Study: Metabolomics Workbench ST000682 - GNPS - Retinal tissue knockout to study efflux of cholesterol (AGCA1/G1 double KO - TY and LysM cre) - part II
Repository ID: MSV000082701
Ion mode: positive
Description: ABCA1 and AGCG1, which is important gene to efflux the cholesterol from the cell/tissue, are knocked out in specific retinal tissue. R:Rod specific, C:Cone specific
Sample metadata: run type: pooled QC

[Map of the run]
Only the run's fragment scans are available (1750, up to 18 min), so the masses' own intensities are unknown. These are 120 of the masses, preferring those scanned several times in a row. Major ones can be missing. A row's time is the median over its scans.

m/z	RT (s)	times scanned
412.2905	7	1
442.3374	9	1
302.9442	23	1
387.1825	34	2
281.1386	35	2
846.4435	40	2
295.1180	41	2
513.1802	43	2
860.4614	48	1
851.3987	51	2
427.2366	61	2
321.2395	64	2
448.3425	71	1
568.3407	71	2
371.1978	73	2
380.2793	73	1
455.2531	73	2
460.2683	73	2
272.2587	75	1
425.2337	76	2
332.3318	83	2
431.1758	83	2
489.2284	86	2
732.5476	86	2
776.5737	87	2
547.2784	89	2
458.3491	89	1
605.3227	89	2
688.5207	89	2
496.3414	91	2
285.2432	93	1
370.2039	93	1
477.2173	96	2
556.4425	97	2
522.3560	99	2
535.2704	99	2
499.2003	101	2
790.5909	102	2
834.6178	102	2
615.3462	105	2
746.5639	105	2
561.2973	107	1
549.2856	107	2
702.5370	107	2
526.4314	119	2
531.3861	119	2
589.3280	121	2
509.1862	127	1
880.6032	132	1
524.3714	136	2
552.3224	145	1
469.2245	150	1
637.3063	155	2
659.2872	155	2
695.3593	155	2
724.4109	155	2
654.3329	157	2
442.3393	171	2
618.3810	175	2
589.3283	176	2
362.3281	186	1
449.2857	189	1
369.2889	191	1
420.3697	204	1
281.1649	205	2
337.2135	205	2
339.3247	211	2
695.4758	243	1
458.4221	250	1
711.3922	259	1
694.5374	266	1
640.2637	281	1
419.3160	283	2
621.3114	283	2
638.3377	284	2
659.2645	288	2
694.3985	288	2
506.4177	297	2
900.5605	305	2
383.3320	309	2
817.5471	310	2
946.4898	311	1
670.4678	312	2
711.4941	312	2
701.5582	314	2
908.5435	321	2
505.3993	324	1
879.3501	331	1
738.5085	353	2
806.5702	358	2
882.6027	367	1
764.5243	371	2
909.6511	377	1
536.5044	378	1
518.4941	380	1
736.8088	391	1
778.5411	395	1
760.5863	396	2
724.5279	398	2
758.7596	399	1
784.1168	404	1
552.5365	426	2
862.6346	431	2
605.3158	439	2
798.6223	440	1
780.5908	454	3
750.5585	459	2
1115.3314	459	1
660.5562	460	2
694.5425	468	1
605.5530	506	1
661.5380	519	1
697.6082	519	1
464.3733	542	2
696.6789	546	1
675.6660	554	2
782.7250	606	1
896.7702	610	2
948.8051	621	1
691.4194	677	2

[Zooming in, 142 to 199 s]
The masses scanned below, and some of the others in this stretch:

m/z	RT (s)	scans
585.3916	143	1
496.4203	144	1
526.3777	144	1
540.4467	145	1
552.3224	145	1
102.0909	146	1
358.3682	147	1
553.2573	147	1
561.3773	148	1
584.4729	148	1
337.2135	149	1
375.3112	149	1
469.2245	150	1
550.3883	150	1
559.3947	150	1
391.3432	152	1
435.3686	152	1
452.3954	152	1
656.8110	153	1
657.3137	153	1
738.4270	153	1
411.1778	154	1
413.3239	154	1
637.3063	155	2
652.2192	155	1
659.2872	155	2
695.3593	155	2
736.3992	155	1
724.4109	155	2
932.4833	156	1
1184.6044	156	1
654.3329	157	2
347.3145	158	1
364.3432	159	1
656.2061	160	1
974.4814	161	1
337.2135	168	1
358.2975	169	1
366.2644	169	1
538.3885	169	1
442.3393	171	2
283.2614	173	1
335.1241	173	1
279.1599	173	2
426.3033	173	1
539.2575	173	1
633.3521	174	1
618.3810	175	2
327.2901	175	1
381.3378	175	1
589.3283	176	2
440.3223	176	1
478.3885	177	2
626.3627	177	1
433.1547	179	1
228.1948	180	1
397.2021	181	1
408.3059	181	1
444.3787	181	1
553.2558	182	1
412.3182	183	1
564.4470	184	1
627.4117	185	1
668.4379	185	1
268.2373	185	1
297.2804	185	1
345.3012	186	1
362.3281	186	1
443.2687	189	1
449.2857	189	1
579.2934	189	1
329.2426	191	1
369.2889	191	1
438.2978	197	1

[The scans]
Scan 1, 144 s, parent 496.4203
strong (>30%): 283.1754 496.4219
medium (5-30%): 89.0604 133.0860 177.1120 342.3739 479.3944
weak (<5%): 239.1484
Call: Ion formula C26H58NO7+; adduct and structure open. Estimated probability 0.99. Likely class: Organooxygen compounds.
Peak formulas, by exact mass: 283.1754 = C12H27O7+ | 342.3739 = C22H48NO+ | 479.3944 = C26H55O7+ | 496.4219 = C26H58NO7+ precursor

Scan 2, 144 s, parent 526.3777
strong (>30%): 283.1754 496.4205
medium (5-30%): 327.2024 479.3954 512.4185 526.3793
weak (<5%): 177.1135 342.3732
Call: Tentative composition C26H55NO7P+. What was isolated is the M+2 isotope of that ion.

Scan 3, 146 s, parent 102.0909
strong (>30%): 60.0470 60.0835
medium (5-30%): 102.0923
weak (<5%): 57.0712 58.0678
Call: Tentative composition C5H12NO+. Some main peaks are unassigned, so the spectrum may be mixed.

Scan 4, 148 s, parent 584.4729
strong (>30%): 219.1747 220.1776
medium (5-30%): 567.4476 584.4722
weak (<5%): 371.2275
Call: Ion C30H66NO9+, likely [M+NH4]+ of C30H62O9; structure open. This scan alone may not settle the call. Estimated probability 0.70.
Peak formulas, by exact mass: 219.1747 = C15H23O+ | 567.4476 = C30H63O9+ | 584.4722 = C30H66NO9+ precursor
Candidates for C30H62O9 [M+NH4]+, with the chance of each: 0.27 CCCCCCCCCCCCCCOCCOCCOCCOCCOCCOCCOCCOCCO | 0.03 CCCCCCCCCCCCC(C)OCCOCCOCCOCCOCCOCCOCCOCCO (in silico) | 0.70 something else

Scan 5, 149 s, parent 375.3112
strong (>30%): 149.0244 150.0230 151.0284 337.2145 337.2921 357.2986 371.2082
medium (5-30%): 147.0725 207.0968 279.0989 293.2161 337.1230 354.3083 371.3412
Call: Losses from the precursor: H2O to 357.2986. No formula scored well. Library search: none.

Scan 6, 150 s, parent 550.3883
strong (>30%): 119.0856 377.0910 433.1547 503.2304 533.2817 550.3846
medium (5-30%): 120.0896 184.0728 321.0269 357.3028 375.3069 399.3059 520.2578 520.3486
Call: Tentative composition C28H57NO7P+. This scan alone may not settle the call. Some main peaks are unassigned, so the spectrum may be mixed.

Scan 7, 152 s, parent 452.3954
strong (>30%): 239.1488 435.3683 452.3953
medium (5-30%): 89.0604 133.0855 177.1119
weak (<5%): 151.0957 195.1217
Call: Ion C24H54NO6+, likely [M+NH4]+ of C24H50O6; structure open. Estimated probability 0.98. Likely class: Organooxygen compounds.
Peak formulas, by exact mass: 195.1217 = C8H19O5+ | 239.1488 = C10H23O6+ | 435.3683 = C24H51O6+ | 452.3953 = C24H54NO6+ precursor
Candidates for C24H50O6 [M+NH4]+, with the chance of each: 0.43 CCCCCCCCCCCCCCOCCOCCOCCOCCOCCO | 0.05 CCCCCCCCCCCCC(C)OCCOCCOCCOCCOCCO (in silico) | 0.52 something else

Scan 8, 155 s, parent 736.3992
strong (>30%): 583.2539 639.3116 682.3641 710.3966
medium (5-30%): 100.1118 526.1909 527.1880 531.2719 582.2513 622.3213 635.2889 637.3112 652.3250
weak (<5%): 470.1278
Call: Losses from the precursor: 3 H2O to 682.3641. By mass alone: 100.1118 C6H14N+. No formula scored well. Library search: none.

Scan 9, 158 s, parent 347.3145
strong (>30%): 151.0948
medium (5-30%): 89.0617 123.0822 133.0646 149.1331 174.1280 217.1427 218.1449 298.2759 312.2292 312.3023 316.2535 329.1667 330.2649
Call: No formula scored well. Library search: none.

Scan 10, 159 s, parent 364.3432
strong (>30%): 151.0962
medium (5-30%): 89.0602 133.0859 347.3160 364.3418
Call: Likely 2-[2-(2-tetradecoxyethoxy)ethoxy]ethanol, CCCCCCCCCCCCCCOCCOCCOCCO or a close isomer (C20H42O4, [M+NH4]+). Estimated probability 0.72. Likely class: Organooxygen compounds.
Peak formulas, by exact mass: 151.0962 = C6H15O4+ | 347.3160 = C20H43O4+ | 364.3418 = C20H46NO4+ precursor

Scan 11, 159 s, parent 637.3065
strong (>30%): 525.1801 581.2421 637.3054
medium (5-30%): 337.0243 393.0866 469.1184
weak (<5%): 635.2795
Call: Tentative composition C33H51O8P2+. This ion alone may not settle the call. Estimated probability 0.74.
Peak formulas, by exact mass: 393.0866 = C15H23O8P2+ | 469.1184 = C21H27O8P2+ | 525.1801 = C25H35O8P2+ | 581.2421 = C29H43O8P2+ | 637.3054 = C33H51O8P2+ precursor

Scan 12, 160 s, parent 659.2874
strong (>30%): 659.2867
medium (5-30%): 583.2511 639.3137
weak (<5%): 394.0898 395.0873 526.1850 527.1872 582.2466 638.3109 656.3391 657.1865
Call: Tentative composition C33H50NaO8P2+. This ion alone may not settle the call.

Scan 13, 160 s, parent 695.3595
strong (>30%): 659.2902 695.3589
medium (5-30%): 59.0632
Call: Tentative composition C35H57N2O8P2+. This ion alone may not settle the call.

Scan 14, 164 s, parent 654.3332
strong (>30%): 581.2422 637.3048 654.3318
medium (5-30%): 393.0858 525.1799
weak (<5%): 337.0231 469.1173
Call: [M+NH4]+ of C33H50O8P2; best candidate, uncertain: CC(C)(C)c1ccc(OP2(=O)OCC3(CO2)COP(=O)(Oc2ccc(C(C)(C)C)cc2C(C)(C)C)OC3)c(C(C)(C)C)c1. Estimated probability 0.63.
Peak formulas, by exact mass: 337.0231 = C11H15O8P2+ | 393.0858 = C15H23O8P2+ | 525.1799 = C25H35O8P2+ | 581.2422 = C29H43O8P2+ | 637.3048 = C33H51O8P2+ | 654.3318 = C33H54NO8P2+ precursor
Candidates for C33H50O8P2 [M+NH4]+, with the chance of each: 0.63 CC(C)(C)c1ccc(OP2(=O)OCC3(CO2)COP(=O)(Oc2ccc(C(C)(C)C)cc2C(C)(C)C)OC3)c(C(C)(C)C)c1 | 0.37 something else

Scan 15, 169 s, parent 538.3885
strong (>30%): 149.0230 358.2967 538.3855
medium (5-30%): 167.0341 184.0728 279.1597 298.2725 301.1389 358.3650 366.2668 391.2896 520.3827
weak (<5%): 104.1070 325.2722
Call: lysophosphatidylcholine; LPC 19:0; C27H56NO7P; [M+H]+.
Peak formulas, by exact mass: 104.1070 = C5H14NO+ | 149.0230 = C8H5O3+ | 167.0341 = C8H7O4+ | 184.0728 = C5H15NO4P+ | 279.1597 = C16H23O4+ | 298.2725 = C18H36NO2+ | 301.1389 = C11H26O7P+ | 325.2722 = C20H37O3+ | 358.2967 = C20H40NO4+ | 538.3855 = C27H57NO7P+ precursor

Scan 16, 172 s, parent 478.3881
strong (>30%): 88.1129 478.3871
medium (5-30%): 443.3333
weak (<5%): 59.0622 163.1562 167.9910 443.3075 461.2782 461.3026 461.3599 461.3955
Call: Tentative composition C29H52NO4+. This scan alone may not settle the call. Estimated probability 0.59.
Peak formulas, by exact mass: 88.1129 = C5H14N+ | 461.3599 = C29H49O4+ | 478.3871 = C29H52NO4+ precursor

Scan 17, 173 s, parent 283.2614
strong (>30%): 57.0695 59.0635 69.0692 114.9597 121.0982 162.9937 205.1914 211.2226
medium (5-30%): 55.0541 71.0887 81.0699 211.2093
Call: By mass alone: 81.0699 C6H9+, 69.0692 C5H9+, 57.0695 C4H9+, 55.0541 C4H7+. No formula scored well. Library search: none.

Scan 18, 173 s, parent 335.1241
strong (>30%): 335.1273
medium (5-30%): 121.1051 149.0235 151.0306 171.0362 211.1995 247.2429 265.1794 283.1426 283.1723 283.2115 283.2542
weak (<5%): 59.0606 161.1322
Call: By mass alone: 161.1322 C12H17+, 59.0606 C2H7N2+. No formula scored well. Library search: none.

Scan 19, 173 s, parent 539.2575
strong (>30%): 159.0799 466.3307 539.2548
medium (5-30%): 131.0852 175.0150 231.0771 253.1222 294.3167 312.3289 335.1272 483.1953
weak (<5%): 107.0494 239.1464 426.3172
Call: Tentative composition C31H40O6P+. Estimated probability 0.64.
Peak formulas, by exact mass: 107.0494 = C7H7O+ | 131.0852 = C10H11+ | 159.0799 = C11H11O+ | 175.0150 = C6H8O4P+ | 231.0771 = C10H16O4P+ | 253.1222 = C17H17O2+ | 483.1953 = C27H32O6P+ | 539.2548 = C31H40O6P+ precursor

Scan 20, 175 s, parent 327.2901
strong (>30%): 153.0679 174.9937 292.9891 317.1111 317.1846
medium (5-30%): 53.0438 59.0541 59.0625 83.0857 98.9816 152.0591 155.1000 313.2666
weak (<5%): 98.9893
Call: Tentative composition C20H39O3+. This spectrum alone may not be enough to confirm it.

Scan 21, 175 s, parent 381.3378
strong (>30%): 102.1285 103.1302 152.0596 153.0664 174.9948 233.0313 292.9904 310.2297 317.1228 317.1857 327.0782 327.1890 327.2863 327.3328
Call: By mass alone: 102.1285 C6H16N+. No formula scored well. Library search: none.

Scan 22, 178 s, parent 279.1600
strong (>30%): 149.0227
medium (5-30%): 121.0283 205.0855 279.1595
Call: Tentatively Dibutyl phthalate, CCCCOC(=O)c1ccccc1C(=O)OCCCC or a related isomer (C16H22O4, [M+H]+). Estimated probability 0.52.
Peak formulas, by exact mass: 121.0283 = C7H5O2+ | 149.0227 = C8H5O3+ | 205.0855 = C12H13O3+ | 279.1595 = C16H23O4+ precursor
Candidates for C16H22O4 [M+H]+, with the chance of each: 0.36 Dibutyl phthalate, CCCCOC(=O)c1ccccc1C(=O)OCCCC | 0.09 Octyl hydrogen phthalate, CCCCCCCCOC(=O)c1ccccc1C(=O)O | 0.09 Butyl isobutyl phthalate, CCCCOC(=O)c1ccccc1C(=O)OCC(C)C | 0.05 Diisobutyl phthalate, CC(C)COC(=O)c1ccccc1C(=O)OCC(C)C | 0.41 something else

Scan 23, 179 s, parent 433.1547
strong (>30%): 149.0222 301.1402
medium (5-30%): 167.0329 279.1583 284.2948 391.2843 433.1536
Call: Tentative formulas, best first: C20H25N4O5S+ 0.14. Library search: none.

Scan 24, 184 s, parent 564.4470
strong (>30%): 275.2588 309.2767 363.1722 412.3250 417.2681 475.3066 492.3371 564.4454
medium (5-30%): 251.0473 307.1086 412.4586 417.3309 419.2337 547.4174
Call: Losses from the precursor: NH3 to 547.4174. No formula scored well. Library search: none.

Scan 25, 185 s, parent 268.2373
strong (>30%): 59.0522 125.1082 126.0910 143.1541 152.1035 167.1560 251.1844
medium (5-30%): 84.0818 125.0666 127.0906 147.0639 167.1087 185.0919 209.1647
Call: By mass alone: 143.1541 C8H19N2+, 125.1082 C7H13N2+. No formula scored well. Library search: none.

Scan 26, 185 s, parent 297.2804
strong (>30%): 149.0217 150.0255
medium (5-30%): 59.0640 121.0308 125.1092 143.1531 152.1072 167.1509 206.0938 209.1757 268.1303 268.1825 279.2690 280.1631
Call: No formula scored well. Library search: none.

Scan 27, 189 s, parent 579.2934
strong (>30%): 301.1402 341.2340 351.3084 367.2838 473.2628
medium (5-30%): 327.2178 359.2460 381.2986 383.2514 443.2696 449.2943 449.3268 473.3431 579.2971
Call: Tentative composition C32H44NaO8+. Estimated probability 0.61.
Peak formulas, by exact mass: 301.1402 = C16H22NaO4+ | 327.2178 = C18H31O5+ | 341.2340 = C19H33O5+ | 367.2838 = C22H39O4+ | 473.2628 = C29H38NaO4+ | 579.2971 = C32H44NaO8+ precursor

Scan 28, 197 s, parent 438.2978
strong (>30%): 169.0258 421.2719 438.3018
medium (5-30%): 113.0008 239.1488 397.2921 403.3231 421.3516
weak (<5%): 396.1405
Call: Losses from the precursor: NH3 to 421.2719. Tentative formulas, best first: C21H45NO6P+ 0.61. Assuming C21H45NO6P+: peaks explained: 421.2719 C21H42O6P+, 169.0258 C4H10O5P+. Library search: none.

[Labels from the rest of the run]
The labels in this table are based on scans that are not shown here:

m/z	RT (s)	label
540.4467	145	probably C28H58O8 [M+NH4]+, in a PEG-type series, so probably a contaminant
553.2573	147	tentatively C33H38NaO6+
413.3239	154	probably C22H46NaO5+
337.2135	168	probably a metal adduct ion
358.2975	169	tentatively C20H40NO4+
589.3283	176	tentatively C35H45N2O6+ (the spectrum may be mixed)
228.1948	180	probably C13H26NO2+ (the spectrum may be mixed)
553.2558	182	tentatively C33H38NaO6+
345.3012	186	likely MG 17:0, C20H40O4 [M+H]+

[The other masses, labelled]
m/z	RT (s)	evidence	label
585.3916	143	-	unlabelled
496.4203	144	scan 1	C26H58NO7+, in a PEG-type series, so probably a contaminant
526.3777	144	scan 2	perhaps an isotope peak of C26H55NO7P+
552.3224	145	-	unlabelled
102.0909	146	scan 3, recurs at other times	tentatively C5H12NO+ (the spectrum may be mixed) (perhaps background, or a peak's tail)
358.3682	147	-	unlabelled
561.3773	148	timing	probably [M+K]+ of the molecule that gives 540.4467 (C28H58O8), in a PEG-type series, so probably a contaminant
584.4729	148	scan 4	probably C30H62O9 [M+NH4]+, in a PEG-type series, so probably a contaminant
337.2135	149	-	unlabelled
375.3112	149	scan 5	unlabelled
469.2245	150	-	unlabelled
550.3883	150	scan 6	tentatively C28H57NO7P+ (the spectrum may be mixed)
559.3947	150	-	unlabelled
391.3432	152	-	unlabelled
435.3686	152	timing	probably [M+H]+ of the molecule that gives 452.3954 (C24H50O6), in a PEG-type series, so probably a contaminant
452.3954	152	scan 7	probably C24H50O6 [M+NH4]+, in a PEG-type series, so probably a contaminant
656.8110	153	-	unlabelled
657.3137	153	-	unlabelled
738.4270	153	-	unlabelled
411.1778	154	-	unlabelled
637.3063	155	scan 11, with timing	probably [M+H]+ of the molecule that gives 654.3329 (C33H50O8P2), usually a lab contaminant
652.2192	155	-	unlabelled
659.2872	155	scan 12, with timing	probably [M+Na]+ of the molecule that gives 654.3329 (C33H50O8P2), usually a lab contaminant
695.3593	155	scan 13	tentatively C35H57N2O8P2+
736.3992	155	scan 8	unlabelled
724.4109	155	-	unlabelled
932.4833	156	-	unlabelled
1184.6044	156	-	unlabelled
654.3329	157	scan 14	tentatively CC(C)(C)c1ccc(OP2(=O)OCC3(CO2)COP(=O)(Oc2ccc(C(C)(C)C)cc2C(C)(C)C)OC3)c(C(C)(C)C)c1, C33H50O8P2 [M+NH4]+, usually a lab contaminant
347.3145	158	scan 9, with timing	probably [M+H]+ of the molecule that gives 364.3432 (likely 2-[2-(2-tetradecoxyethoxy)ethoxy]ethanol or an isomer), usually a lab contaminant
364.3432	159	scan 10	likely 2-[2-(2-tetradecoxyethoxy)ethoxy]ethanol or an isomer, C20H42O4 [M+NH4]+, usually a lab contaminant
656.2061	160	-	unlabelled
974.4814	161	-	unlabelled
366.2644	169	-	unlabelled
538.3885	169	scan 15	LPC 19:0, C27H56NO7P [M+H]+
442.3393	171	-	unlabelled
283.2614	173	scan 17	unlabelled
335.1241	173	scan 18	unlabelled
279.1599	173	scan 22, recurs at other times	tentatively Dibutyl phthalate or an isomer, C16H22O4 [M+H]+, usually a lab contaminant (perhaps background, or a peak's tail)
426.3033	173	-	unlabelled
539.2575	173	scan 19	tentatively C31H40O6P+
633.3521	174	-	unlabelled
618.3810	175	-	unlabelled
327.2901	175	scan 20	tentatively C20H39O3+
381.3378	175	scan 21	unlabelled
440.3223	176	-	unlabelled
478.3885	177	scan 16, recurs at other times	tentatively C29H52NO4+ (perhaps background, or a peak's tail)
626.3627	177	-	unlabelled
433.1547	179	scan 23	unlabelled
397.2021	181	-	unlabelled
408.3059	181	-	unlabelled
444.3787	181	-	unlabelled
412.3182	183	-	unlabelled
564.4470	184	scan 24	unlabelled
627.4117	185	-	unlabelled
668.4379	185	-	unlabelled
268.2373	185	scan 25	unlabelled
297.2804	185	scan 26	unlabelled
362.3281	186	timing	probably [M+NH4]+ of the molecule that gives 345.3012 (likely MG 17:0)
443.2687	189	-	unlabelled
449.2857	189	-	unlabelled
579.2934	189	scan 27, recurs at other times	tentatively C32H44NaO8+ (perhaps background, or a peak's tail)
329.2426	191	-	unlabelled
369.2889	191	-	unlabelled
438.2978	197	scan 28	unlabelled

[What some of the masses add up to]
- At 145 s, 2 masses probably come from one molecule, C28H58O8, in a PEG-type series, so probably a contaminant: 540.4467 [M+NH4]+ and 561.3773 [M+K]+.
- At 152 s, 2 masses probably come from one molecule, C24H50O6, in a PEG-type series, so probably a contaminant: 452.3954 [M+NH4]+ and 435.3686 [M+H]+.
- At 157 s, 3 masses probably come from one molecule, tentatively CC(C)(C)c1ccc(OP2(=O)OCC3(CO2)COP(=O)(Oc2ccc(C(C)(C)C)cc2C(C)(C)C)OC3)c(C(C)(C)C)c1 (C33H50O8P2), usually a lab contaminant: 654.3329 [M+NH4]+, 637.3063 [M+H]+ and 659.2872 [M+Na]+.
- At 159 s, 2 masses probably come from one molecule, likely 2-[2-(2-tetradecoxyethoxy)ethoxy]ethanol or an isomer (C20H42O4), usually a lab contaminant: 364.3432 [M+NH4]+ and 347.3145 [M+H]+.
- At 186 s, 2 masses probably come from one molecule, likely MG 17:0 (C20H40O4): 345.3012 [M+H]+ and 362.3281 [M+NH4]+.